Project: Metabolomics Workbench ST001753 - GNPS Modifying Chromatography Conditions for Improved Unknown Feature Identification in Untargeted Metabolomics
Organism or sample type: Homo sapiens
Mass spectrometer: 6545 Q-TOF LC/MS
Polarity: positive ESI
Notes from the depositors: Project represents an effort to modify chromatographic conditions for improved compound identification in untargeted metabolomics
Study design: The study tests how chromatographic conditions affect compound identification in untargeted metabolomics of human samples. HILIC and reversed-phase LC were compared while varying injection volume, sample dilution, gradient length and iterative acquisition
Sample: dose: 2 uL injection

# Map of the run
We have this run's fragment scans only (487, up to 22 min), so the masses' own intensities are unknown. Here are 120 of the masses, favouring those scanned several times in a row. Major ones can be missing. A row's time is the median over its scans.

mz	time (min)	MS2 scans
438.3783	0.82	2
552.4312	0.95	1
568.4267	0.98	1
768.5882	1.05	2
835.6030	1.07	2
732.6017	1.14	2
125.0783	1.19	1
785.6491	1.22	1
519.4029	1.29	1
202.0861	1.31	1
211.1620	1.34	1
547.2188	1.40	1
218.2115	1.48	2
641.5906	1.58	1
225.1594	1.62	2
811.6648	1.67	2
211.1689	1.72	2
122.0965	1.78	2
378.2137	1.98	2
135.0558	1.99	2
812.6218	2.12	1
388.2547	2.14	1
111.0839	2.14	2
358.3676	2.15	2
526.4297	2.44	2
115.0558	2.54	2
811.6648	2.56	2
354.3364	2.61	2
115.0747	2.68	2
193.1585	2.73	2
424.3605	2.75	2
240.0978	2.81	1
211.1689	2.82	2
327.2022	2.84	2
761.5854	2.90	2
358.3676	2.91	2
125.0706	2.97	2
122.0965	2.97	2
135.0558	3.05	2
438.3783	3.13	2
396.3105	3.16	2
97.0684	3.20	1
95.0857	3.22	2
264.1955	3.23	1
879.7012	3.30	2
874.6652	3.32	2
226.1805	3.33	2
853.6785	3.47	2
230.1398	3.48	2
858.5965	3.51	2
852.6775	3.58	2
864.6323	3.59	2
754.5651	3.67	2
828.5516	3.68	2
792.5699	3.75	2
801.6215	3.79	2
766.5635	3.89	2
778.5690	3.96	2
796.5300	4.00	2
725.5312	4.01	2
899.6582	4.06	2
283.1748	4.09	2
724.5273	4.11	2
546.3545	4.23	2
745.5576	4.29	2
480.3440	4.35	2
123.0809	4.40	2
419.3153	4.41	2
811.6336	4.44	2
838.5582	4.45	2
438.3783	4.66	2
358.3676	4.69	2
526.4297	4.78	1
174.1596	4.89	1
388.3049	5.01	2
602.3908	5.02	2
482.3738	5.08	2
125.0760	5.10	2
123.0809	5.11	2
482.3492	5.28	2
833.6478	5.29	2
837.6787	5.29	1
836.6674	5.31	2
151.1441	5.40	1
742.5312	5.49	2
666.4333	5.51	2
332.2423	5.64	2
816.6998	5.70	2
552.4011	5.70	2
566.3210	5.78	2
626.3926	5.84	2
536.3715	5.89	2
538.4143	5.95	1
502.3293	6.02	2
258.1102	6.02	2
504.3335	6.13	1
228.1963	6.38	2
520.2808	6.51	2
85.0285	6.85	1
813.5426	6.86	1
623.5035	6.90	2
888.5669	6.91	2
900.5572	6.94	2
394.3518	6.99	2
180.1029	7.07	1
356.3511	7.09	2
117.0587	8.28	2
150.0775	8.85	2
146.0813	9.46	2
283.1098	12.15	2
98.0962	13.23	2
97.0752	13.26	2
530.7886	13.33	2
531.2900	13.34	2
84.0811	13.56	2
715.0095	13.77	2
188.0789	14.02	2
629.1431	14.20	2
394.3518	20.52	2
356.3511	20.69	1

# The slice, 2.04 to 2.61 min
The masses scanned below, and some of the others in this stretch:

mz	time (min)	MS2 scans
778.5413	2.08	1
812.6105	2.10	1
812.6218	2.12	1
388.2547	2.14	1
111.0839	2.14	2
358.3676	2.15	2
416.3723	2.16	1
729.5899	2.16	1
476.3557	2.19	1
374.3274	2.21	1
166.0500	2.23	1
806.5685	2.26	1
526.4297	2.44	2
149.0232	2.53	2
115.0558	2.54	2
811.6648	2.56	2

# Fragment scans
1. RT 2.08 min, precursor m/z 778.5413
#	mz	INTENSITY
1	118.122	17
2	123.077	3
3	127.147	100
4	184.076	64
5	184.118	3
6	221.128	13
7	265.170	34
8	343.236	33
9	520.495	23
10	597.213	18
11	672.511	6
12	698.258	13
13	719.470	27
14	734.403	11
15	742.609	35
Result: Precursor loses C3H9N to 719.470. Small ions: 118.122 C6H16NO+. Formula: undetermined. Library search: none.

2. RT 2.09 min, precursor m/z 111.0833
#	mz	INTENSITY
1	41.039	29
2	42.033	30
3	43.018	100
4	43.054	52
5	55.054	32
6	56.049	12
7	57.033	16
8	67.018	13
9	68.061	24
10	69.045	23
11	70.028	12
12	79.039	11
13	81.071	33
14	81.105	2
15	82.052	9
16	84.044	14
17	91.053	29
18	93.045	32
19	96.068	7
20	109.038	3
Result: Formula: undetermined. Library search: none.

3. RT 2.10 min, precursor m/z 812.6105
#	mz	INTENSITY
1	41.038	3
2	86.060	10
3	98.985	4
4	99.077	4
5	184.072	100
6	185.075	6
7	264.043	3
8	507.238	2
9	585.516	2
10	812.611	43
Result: Likely formula C46H86NO8P ([M+H]+, ion C46H87NO8P+). (p = 0.96).
Assigned peaks:
86.060 C4H8NO+
98.985 H4O4P+
184.072 C5H15NO4P+
812.611 C46H87NO8P+ (precursor)

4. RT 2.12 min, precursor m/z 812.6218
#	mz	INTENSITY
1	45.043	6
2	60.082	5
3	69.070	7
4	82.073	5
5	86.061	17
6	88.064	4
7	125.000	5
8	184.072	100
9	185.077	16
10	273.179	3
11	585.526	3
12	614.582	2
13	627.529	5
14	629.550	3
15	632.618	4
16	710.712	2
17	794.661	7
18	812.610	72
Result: Likely formula C46H86NO8P ([M+H]+, ion C46H87NO8P+). (p = 0.91).
Assigned peaks:
60.082 C3H10N+
69.070 C5H9+
86.061 C4H8NO+
125.000 C2H6O4P+
184.072 C5H15NO4P+
812.610 C46H87NO8P+ (precursor)

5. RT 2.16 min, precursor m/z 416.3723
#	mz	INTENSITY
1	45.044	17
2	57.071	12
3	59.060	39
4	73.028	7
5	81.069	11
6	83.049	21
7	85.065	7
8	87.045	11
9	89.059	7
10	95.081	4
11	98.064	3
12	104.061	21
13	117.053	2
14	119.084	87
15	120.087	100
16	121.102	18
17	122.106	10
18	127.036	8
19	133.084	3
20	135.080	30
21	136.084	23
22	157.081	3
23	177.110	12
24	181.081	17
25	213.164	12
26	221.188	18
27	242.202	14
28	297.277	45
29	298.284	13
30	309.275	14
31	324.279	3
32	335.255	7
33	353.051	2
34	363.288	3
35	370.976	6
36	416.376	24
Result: Small ions: 121.102 C9H13+, 89.059 C4H9O2+, 87.045 C4H7O2+, 73.028 C3H5O2+, 59.060 C2H7N2+, 57.071 C4H9+. Formula: undetermined. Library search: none.

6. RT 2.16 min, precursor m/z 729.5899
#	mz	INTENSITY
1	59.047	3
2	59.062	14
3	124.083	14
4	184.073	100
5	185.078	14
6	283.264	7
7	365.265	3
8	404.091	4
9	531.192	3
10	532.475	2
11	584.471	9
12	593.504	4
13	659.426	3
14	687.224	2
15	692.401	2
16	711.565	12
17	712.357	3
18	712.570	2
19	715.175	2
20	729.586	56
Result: Fragments are those of a sphingomyelin. Mass fits SM 36:2;O2, C41H81N2O6P, as [M+H]+. Sum composition; the individual chains are not resolved.
Assigned peaks:
184.073 C5H15NO4P+
283.264 C18H35O2+
729.586 C41H82N2O6P+ (precursor)

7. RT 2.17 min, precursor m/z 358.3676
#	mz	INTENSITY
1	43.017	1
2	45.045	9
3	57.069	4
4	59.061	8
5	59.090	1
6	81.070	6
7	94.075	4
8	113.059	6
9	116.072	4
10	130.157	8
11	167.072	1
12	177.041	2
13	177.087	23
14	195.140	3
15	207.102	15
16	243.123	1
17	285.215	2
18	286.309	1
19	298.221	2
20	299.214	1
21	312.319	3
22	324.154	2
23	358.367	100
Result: Small ions: 81.070 C6H9+, 59.061 C2H7N2+, 57.069 C4H9+. Formula: undetermined. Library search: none.

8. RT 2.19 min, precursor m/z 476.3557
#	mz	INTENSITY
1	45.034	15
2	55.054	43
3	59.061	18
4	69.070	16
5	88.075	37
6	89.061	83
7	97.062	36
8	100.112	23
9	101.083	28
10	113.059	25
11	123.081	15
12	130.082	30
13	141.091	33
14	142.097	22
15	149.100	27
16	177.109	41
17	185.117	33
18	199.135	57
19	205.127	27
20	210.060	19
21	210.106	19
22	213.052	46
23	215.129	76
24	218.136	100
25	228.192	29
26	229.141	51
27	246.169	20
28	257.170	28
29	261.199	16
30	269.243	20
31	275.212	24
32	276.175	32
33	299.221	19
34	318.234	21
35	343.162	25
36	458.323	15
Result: Small ions: 141.091 C8H13O2+, 123.081 C8H11O+, 100.112 C6H14N+, 88.075 C4H10NO+, 69.070 C5H9+, 59.061 C2H7N2+, 55.054 C4H7+, 45.034 C2H5O+. Formula: undetermined. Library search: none.

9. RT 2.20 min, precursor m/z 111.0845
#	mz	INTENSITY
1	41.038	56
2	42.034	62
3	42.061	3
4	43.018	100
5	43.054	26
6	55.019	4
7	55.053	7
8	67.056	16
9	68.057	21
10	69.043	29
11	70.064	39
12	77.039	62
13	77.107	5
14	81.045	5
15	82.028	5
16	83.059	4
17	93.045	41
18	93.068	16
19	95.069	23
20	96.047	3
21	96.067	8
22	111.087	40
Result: Formula: undetermined. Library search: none.

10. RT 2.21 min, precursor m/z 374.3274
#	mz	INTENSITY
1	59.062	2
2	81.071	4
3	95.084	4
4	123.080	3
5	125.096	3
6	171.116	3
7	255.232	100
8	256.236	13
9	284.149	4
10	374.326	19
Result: Likely bis(2-hydroxyethyl)-methyl-(2-tetradecanoyloxyethyl)azanium, CCCCCCCCCCCCCC(=O)OCC[N+](C)(CCO)CCO or a close isomer (C21H44NO4, [M]+). (p = 0.72).
Assigned peaks:
95.084 C7H11+
255.232 C16H31O2+
374.326 C21H44NO4+ (precursor)

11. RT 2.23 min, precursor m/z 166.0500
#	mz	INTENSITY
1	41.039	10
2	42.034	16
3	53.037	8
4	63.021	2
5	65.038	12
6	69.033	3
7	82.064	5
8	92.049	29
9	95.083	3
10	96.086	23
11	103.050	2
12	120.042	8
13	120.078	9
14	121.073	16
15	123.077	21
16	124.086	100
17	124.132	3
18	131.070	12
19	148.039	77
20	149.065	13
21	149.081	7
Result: Likely formula C8H7NO3 ([M+H]+, ion C8H8NO3+). Some main peaks are unassigned, so the spectrum may be mixed.

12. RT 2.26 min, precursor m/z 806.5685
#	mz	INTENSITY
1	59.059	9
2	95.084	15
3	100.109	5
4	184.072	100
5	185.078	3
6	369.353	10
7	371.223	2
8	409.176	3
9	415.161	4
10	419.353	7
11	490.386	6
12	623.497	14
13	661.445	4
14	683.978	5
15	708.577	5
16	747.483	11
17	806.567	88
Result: Level 3: PC 38:6 | C46H80NO8P | [M+H]+. Only the total of carbons and double bonds is known.
Assigned peaks:
95.084 C7H11+
184.072 C5H15NO4P+
369.353 C27H45+
419.353 C27H47O3+
806.567 C46H81NO8P+ (precursor)

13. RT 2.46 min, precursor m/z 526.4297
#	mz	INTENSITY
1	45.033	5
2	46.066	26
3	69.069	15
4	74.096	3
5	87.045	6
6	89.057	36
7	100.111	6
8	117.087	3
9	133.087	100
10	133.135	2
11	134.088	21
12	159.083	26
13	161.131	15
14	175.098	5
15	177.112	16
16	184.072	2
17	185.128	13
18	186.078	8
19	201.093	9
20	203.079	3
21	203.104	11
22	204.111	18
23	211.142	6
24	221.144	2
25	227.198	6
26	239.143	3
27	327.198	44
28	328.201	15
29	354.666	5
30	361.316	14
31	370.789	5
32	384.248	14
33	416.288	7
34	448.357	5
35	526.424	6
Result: Tentative composition C27H60NO8+. This spectrum alone may not be enough to confirm it.

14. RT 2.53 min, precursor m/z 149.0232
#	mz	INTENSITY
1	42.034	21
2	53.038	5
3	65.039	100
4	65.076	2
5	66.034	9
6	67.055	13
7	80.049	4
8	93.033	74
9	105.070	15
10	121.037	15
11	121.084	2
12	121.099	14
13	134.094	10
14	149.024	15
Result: The ion is C8H5O3+. (p = 1.00).
Assigned peaks:
65.039 C5H5+ loss of C3O3
93.033 C6H5O+ loss of C2O2
149.024 C8H5O3+ (precursor)

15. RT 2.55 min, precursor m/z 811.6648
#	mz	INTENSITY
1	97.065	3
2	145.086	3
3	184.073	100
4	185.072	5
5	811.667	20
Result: Lipid: SM 42:3;O2 (C47H91N2O6P, [M+H]+). Only the total of carbons and double bonds is known.
Assigned peaks:
184.073 C5H15NO4P+
811.667 C47H92N2O6P+ (precursor)

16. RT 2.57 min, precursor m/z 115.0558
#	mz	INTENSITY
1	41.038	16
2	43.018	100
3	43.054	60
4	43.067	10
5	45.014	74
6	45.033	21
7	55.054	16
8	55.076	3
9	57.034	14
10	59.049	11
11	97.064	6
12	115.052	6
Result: Formula only (level 4): ion C6H8FO+; adduct uncertain.
Assigned peaks:
41.038 C3H5+ loss of C3H3FO
43.018 C2H3O+ loss of C4H5F
43.054 C3H7+ loss of C3HFO
45.014 C2H2F+ loss of C4H6O
45.033 C2H5O+ loss of C4H3F
55.054 C4H7+ loss of C2HFO
57.034 C3H5O+ loss of C3H3F
59.049 C3H7O+ loss of C3HF

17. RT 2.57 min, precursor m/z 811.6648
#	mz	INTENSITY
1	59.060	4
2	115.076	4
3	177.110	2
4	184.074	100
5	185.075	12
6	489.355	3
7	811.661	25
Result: SM 42:3;O2, C47H91N2O6P, [M+H]+; sphingomyelin by its class-specific fragments.
Assigned peaks:
59.060 C2H7N2+
184.074 C5H15NO4P+
811.661 C47H92N2O6P+ (precursor)

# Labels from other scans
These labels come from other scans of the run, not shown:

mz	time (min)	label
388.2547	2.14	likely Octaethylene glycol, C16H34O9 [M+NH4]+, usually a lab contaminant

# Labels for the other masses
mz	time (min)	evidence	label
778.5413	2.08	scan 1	not assigned
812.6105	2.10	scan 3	probably C46H86NO8P [M+H]+
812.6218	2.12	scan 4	probably C46H86NO8P [M+H]+
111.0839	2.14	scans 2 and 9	not assigned
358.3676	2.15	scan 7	not assigned
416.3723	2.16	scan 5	not assigned
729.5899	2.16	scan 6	SM 36:2;O2, C41H81N2O6P [M+H]+
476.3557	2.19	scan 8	not assigned
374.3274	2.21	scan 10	likely bis(2-hydroxyethyl)-methyl-(2-tetradecanoyloxyethyl)azanium or an isomer, C21H44NO4 [M]+, usually a lab contaminant
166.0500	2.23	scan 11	probably C8H7NO3 [M+H]+ (the spectrum may be mixed)
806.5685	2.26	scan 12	PC 38:6, C46H80NO8P [M+H]+
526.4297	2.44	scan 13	tentatively C27H60NO8+
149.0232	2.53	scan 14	C8H5O3+
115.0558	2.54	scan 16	C6H8FO+
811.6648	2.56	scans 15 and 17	SM 42:3;O2, C47H91N2O6P [M+H]+